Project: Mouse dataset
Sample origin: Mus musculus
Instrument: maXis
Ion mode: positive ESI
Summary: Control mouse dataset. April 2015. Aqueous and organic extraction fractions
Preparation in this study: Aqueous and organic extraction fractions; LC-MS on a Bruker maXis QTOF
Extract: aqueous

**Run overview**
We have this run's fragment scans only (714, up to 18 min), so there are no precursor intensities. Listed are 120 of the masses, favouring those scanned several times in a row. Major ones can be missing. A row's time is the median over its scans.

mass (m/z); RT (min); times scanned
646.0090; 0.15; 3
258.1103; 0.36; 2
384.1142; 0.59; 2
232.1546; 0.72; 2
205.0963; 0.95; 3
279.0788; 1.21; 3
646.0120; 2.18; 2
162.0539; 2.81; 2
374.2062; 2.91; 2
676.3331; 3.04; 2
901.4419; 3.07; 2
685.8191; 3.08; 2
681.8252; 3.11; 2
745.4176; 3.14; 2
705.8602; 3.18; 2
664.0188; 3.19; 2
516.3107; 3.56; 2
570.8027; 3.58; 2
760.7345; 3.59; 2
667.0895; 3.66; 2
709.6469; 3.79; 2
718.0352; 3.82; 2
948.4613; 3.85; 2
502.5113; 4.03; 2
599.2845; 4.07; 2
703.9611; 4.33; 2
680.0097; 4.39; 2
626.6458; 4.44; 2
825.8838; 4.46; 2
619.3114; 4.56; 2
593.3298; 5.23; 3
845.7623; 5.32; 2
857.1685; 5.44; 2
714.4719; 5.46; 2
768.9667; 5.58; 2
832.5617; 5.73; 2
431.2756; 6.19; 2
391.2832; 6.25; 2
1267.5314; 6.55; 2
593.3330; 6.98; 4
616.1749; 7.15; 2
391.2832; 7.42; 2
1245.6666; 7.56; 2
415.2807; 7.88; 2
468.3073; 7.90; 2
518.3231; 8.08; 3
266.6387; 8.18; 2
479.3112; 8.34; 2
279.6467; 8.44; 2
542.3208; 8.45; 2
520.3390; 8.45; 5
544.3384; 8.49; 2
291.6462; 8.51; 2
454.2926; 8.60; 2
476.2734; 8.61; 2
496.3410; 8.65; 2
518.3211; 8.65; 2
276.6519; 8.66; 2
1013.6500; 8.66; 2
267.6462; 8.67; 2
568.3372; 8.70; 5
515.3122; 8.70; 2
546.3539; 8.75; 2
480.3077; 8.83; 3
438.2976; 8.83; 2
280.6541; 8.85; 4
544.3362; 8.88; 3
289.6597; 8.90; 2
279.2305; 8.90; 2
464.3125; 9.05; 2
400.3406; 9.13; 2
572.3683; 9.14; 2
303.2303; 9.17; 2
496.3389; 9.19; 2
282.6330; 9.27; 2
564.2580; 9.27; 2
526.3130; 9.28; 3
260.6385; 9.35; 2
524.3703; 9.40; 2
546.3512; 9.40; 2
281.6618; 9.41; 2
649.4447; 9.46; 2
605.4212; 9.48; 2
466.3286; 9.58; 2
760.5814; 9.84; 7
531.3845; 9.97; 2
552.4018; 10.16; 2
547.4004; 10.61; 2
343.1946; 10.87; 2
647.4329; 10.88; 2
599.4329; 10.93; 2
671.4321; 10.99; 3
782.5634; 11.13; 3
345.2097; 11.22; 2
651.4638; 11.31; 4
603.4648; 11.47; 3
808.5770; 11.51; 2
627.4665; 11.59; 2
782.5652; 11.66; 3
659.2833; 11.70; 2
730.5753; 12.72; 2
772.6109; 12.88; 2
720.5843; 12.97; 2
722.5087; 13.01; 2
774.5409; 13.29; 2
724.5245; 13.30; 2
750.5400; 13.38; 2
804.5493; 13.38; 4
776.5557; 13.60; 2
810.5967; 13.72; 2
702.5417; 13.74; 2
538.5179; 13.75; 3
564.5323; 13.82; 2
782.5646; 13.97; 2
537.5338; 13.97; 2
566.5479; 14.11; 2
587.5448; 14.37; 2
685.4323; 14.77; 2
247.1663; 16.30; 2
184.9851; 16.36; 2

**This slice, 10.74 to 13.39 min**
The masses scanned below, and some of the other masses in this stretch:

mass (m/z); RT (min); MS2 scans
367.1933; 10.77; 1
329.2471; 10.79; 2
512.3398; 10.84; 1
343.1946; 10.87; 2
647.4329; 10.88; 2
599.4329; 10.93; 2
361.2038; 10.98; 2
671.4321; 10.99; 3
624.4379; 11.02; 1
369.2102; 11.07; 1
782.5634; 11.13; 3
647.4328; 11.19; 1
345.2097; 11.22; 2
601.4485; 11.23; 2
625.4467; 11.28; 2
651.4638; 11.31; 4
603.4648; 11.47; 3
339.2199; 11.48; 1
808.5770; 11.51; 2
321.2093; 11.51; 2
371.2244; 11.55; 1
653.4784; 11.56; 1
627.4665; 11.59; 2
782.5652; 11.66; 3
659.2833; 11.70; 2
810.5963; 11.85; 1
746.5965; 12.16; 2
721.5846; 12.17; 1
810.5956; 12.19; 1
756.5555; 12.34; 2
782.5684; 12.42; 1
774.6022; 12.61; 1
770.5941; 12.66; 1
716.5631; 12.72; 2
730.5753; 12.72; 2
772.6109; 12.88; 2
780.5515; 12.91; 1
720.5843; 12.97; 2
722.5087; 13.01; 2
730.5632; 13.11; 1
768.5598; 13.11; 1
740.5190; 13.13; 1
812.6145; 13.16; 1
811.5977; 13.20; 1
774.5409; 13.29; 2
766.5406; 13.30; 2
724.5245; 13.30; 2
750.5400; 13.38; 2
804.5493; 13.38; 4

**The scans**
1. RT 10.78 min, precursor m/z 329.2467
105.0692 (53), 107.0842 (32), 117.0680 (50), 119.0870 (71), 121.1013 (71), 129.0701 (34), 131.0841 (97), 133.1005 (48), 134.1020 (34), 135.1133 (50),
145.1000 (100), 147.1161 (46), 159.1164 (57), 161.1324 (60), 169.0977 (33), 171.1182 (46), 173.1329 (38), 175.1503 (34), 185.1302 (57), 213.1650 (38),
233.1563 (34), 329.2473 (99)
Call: Ion formula C22H33O2+; adduct and structure open. A better scan would help confirm this.

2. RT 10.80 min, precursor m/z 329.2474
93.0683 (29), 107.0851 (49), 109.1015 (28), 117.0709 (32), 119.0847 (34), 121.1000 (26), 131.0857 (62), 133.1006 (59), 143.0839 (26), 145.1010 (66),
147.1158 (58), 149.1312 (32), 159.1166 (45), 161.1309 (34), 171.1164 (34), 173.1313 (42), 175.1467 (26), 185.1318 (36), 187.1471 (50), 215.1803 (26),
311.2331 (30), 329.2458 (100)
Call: Tentative: FA 22:6 (C22H32O2, [M+H]+). The chain is known only by its carbons and double bonds. Compound class: fatty acid.
Peak assignments:
329.2458 C22H33O2+ (precursor)
187.1471 C14H19+
185.1318 C14H17+
175.1467 C13H19+
173.1313 C13H17+
171.1164 C13H15+
161.1309 C12H17+
159.1166 C12H15+
149.1312 C11H17+
147.1158 C11H15+
145.1010 C11H13+
143.0839 C11H11+
133.1006 C10H13+
131.0857 C10H11+
121.1000 C9H13+
119.0847 C9H11+
109.1015 C8H13+
107.0851 C8H11+

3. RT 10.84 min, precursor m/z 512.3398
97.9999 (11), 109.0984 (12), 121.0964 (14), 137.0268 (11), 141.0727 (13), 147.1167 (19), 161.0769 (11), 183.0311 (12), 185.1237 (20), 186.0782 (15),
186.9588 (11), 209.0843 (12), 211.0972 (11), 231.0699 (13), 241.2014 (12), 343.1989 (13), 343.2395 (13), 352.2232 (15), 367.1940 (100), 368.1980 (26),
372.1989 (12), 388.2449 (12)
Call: Best ion formula, uncertain: C28H50NO5S+. A better scan would help confirm this.

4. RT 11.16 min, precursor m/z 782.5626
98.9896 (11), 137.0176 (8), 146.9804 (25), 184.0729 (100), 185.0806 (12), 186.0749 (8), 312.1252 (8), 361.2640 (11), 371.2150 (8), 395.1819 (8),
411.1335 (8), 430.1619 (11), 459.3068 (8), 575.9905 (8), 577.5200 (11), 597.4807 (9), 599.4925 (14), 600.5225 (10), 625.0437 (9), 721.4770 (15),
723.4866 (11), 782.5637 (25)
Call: Best ion formula, uncertain: C42H82NNaO8P+. Likely class: Glycerophospholipids. A better scan would help confirm this.
Peak assignments:
782.5637 C42H82NNaO8P+ (precursor)
723.4866 C39H73NaO8P+ (C3H9N lost)
577.5200 C40H67NO+•
185.0806 C9H13O4+
146.9804 C2H5NaO4P+

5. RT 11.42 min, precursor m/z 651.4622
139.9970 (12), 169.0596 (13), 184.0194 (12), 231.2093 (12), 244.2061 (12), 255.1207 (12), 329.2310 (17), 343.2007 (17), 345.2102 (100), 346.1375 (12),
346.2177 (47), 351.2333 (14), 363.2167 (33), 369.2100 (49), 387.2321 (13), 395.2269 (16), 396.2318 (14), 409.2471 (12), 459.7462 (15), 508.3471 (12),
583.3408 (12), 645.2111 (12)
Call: Low-mass fragments fit 169.0596 C7H9N2O3+. No confident formula. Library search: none.

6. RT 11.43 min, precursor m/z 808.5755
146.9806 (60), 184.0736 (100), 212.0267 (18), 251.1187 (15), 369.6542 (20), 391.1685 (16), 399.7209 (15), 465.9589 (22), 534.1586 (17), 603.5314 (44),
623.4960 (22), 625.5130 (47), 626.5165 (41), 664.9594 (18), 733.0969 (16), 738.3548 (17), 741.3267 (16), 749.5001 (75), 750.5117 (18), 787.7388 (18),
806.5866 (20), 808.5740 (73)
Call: Best ion formula, uncertain: C44H84NNaO8P+. A better scan would help confirm this.

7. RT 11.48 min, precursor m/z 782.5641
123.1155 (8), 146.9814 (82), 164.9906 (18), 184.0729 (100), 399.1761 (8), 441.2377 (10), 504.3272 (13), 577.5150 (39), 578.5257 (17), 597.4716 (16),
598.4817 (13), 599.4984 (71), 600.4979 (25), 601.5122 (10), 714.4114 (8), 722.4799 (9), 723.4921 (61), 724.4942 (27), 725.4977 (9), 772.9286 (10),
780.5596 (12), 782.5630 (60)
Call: Ion formula C42H82NNaO8P+; adduct and structure open. Likely class: Glycerophospholipids.
Peak assignments:
782.5630 C42H82NNaO8P+ (precursor)
723.4921 C39H73NaO8P+ (C3H9N lost)
601.5122 C37H70NaO4+
441.2377 C21H39NaO6P+
164.9906 C2H7NaO5P+
146.9814 C2H5NaO4P+
123.1155 C9H15+

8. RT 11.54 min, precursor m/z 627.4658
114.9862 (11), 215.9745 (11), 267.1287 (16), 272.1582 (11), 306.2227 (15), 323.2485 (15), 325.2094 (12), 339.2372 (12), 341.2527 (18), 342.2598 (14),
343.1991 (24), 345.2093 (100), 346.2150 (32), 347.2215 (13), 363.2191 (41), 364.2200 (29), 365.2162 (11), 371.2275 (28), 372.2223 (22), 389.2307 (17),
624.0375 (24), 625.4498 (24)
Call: No confident formula. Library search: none.

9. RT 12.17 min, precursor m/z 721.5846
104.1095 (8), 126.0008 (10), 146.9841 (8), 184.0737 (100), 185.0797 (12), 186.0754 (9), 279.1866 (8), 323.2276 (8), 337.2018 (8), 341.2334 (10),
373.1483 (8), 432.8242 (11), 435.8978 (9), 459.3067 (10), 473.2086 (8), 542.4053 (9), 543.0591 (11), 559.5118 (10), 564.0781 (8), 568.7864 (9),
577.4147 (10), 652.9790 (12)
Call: Tentatively the lipid SM 34:0;O3 (C39H81N2O7P, [M+H]+).
Peak assignments:
146.9841 C4H4O4P+

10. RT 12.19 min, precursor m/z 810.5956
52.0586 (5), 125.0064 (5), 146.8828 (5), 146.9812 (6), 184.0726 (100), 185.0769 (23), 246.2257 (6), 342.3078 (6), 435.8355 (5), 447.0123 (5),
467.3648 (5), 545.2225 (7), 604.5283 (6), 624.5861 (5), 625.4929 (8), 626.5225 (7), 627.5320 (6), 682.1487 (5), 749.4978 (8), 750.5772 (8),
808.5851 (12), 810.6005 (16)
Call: Probably PC 38:4, C46H84NO8P, as [M+H]+.
Peak assignments:
810.6005 C46H85NO8P+ (precursor)
750.5772 C44H81NO6P+ (C2H4O2 lost)
627.5320 C41H71O4+
626.5225 C37H73NO4P+
625.4929 C37H70O5P+
624.5861 C39H78NO4+
604.5283 C38H70NO4+
467.3648 C28H52O3P+
184.0726 C5H15NO4P+

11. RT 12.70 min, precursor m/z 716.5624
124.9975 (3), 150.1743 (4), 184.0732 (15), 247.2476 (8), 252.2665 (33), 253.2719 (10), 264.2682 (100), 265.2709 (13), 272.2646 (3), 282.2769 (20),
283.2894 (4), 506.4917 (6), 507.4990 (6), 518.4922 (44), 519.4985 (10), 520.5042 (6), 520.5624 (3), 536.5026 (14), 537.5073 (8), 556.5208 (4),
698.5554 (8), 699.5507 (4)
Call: C40H78NO9+; most likely C40H77NO9 as [M+H]+. No structure assigned. Likely class: Sphingolipids.
Peak assignments:
698.5554 C40H76NO8+ (H2O lost)
536.5026 C34H66NO3+
520.5042 C34H66NO2+
518.4922 C34H64NO2+
506.4917 C33H64NO2+
282.2769 C18H36NO+
264.2682 C18H34N+
252.2665 C17H34N+

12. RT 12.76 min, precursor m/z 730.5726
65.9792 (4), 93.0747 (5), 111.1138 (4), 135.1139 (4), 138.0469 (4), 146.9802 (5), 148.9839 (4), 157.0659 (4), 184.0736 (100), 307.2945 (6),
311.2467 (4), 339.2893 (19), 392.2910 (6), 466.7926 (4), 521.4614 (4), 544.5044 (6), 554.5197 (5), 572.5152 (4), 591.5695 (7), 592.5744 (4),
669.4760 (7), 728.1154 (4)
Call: Ion formula C41H81NO7P+; adduct and structure open.

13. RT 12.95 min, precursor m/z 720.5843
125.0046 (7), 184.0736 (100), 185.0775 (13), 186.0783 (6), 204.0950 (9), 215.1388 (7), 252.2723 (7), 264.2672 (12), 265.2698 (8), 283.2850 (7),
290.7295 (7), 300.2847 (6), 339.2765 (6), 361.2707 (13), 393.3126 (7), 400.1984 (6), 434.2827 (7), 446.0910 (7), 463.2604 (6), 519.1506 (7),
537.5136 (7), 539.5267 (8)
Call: Lipid: PC O-32:0 (C40H82NO7P, [M+H]+).
Peak assignments:
361.2707 C23H37O3+
264.2672 C18H34N+

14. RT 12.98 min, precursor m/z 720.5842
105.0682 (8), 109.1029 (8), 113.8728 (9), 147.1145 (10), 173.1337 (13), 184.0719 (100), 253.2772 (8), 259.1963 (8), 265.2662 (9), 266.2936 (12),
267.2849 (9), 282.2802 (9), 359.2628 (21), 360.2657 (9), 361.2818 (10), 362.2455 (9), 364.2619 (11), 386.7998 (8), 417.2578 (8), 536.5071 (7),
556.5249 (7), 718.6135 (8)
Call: ether phosphatidylcholine; PC O-32:0; C40H82NO7P; [M+H]+.
Peak assignments:
556.5249 C34H70NO4+
184.0719 C5H15NO4P+

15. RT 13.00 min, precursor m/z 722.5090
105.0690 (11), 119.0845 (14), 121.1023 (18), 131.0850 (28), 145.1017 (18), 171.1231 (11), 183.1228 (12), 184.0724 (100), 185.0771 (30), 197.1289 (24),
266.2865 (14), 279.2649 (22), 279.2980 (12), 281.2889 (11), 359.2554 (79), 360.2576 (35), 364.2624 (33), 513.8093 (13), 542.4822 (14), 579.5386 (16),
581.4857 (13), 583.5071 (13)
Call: Ion formula C41H73NO7P+; adduct and structure open. Likely class: Glycerophospholipids.
Peak assignments:
583.5071 C39H67O3+
364.2624 C25H34NO+
359.2554 C23H35O3+
197.1289 C8H22O3P+
184.0724 C5H15NO4P+
131.0850 C10H11+
119.0845 C9H11+
105.0690 C8H9+

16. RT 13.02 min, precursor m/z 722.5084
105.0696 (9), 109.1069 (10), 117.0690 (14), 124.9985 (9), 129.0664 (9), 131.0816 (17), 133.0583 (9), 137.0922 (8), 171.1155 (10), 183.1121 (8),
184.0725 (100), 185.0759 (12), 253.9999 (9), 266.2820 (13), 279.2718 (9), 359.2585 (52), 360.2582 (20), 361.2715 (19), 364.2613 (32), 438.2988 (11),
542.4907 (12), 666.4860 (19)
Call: Ion formula C41H73NO7P+; adduct and structure open. Likely class: Glycerophospholipids.
Peak assignments:
666.4860 C38H69NO6P+ (C3H4O lost)
542.4907 C36H64NO2+
361.2715 C23H37O3+
266.2820 C18H36N+
184.0725 C5H15NO4P+
171.1155 C13H15+
124.9985 C2H6O4P+
117.0690 C9H9+
105.0696 C8H9+

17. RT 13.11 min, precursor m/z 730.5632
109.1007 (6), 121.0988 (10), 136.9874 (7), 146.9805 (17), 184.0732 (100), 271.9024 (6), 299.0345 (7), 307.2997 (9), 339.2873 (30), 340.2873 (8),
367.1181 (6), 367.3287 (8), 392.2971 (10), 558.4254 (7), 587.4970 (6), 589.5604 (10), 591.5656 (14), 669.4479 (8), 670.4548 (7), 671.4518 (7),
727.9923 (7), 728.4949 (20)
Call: Low-mass fragments fit 109.1007 C8H13+. No confident formula. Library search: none.

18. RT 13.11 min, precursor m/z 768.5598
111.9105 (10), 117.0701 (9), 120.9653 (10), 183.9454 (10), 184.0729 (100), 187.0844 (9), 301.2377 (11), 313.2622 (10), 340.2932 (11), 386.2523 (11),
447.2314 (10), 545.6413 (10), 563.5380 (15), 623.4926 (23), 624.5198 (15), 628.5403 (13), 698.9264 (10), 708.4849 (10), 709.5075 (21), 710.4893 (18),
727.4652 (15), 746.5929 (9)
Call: Low-mass fragments fit 117.0701 C9H9+. No confident formula. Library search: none.

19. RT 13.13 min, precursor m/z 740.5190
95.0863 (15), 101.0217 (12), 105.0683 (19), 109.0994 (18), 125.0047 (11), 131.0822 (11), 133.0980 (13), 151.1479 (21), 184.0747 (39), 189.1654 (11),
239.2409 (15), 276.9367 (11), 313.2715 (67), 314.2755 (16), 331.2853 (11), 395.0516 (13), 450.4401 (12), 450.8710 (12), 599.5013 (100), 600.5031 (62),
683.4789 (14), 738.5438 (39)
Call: Ion formula C41H75NO8P+; adduct and structure open. Likely class: Glycerophospholipids.
Peak assignments:
599.5013 C39H67O4+
331.2853 C22H37NO+•
313.2715 C19H37O3+
184.0747 C12H10NO+
151.1479 C11H19+

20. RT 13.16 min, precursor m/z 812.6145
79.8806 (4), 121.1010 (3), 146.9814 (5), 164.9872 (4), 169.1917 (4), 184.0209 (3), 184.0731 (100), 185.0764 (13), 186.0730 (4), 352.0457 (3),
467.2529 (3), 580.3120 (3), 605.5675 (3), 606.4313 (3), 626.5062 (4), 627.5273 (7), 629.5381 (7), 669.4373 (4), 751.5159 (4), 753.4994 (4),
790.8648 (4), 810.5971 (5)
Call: C46H87NO8P+; most likely C46H86NO8P as [M+H]+. No structure assigned. Likely class: Glycerophospholipids.
Peak assignments:
626.5062 C33H73NO7P+
184.0731 C5H15NO4P+

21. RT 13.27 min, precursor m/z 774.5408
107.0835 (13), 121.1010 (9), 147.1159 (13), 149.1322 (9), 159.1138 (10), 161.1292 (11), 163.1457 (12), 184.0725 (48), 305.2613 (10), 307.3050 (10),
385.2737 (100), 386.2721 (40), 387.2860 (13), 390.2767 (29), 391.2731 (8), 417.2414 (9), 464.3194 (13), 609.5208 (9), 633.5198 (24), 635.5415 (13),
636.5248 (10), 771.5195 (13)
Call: Ion formula C45H77NO7P+; adduct and structure open. Likely class: Glycerophospholipids.
Peak assignments:
633.5198 C43H69O3+
417.2414 C28H33O3+
387.2860 C25H39O3+
184.0725 C5H15NO4P+
149.1322 C11H17+
147.1159 C11H15+
121.1010 C9H13+

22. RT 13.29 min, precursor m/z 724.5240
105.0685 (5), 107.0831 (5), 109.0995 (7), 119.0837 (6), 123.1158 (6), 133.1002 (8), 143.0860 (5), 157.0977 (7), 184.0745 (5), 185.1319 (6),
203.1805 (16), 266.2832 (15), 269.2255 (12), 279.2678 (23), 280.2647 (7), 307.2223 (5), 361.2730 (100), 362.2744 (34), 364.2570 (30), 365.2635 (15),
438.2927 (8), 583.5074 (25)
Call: Ion formula C41H75NO7P+; adduct and structure open. Likely class: Glycerophospholipids.
Peak assignments:
583.5074 C39H67O3+
364.2570 C22H36O4+•
361.2730 C23H37O3+
279.2678 C19H35O+
269.2255 C20H29+
266.2832 C18H36N+
185.1319 C14H17+
133.1002 C10H13+
123.1158 C9H15+
105.0685 C8H9+

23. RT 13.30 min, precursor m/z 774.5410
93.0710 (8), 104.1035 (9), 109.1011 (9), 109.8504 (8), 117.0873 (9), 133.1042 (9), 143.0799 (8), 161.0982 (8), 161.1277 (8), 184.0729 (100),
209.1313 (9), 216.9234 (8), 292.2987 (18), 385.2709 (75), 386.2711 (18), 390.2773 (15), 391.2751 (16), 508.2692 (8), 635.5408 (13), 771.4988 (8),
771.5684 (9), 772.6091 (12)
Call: Ion formula C45H77NO7P+; adduct and structure open. Likely class: Glycerophospholipids.
Peak assignments:
390.2773 C27H36NO+
292.2987 C20H38N+
209.1313 C16H17+
184.0729 C5H15NO4P+
109.1011 C8H13+

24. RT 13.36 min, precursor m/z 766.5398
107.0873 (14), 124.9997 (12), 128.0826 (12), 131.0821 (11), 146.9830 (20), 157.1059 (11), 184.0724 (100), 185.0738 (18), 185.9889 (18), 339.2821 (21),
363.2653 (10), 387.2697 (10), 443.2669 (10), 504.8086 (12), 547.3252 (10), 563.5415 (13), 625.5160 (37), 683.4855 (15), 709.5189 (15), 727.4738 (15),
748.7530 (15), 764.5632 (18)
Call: Ion formula C43H77NO8P+; adduct and structure open. Likely class: Glycerophospholipids. A better scan would help confirm this.
Peak assignments:
625.5160 C41H69O4+
563.5415 C40H69N+•
184.0724 C5H15NO4P+
146.9830 C4H4O4P+
124.9997 C2H6O4P+

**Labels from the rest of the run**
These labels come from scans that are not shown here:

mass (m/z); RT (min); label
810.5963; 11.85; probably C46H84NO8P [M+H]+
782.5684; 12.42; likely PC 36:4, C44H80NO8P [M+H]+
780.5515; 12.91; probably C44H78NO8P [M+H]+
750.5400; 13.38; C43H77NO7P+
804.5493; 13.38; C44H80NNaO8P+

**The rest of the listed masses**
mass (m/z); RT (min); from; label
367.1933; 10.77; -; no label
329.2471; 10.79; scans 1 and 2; tentatively FA 22:6 or an isomer, C22H32O2 [M+H]+
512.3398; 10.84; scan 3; tentatively C28H50NO5S+
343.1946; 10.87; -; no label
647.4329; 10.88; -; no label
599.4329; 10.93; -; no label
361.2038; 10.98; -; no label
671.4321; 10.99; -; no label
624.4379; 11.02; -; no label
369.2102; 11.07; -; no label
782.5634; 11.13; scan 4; tentatively C42H82NNaO8P+
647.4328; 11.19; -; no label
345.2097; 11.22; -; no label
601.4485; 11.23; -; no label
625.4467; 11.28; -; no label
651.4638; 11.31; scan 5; no label
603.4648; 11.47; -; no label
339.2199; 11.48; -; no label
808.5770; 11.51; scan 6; tentatively C44H84NNaO8P+
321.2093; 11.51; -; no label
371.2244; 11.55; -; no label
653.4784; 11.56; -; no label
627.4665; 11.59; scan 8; no label
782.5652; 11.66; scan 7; C42H82NNaO8P+
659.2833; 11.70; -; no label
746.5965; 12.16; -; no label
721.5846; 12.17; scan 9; tentatively SM 34:0;O3, C39H81N2O7P [M+H]+
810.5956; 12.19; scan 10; likely PC 38:4, C46H84NO8P [M+H]+
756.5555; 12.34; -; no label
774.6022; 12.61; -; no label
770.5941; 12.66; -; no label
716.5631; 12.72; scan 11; probably C40H77NO9 [M+H]+
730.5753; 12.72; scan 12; probably C41H81NO7P+
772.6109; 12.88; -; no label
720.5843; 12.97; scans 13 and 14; PC O-32:0, C40H82NO7P [M+H]+
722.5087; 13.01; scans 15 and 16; C41H73NO7P+
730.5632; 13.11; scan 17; no label
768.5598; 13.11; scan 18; no label
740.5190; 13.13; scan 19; C41H75NO8P+
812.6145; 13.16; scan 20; probably C46H86NO8P [M+H]+
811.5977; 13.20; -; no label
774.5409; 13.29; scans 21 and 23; C45H77NO7P+
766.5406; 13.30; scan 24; probably C43H77NO8P+
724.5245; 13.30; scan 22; C41H75NO7P+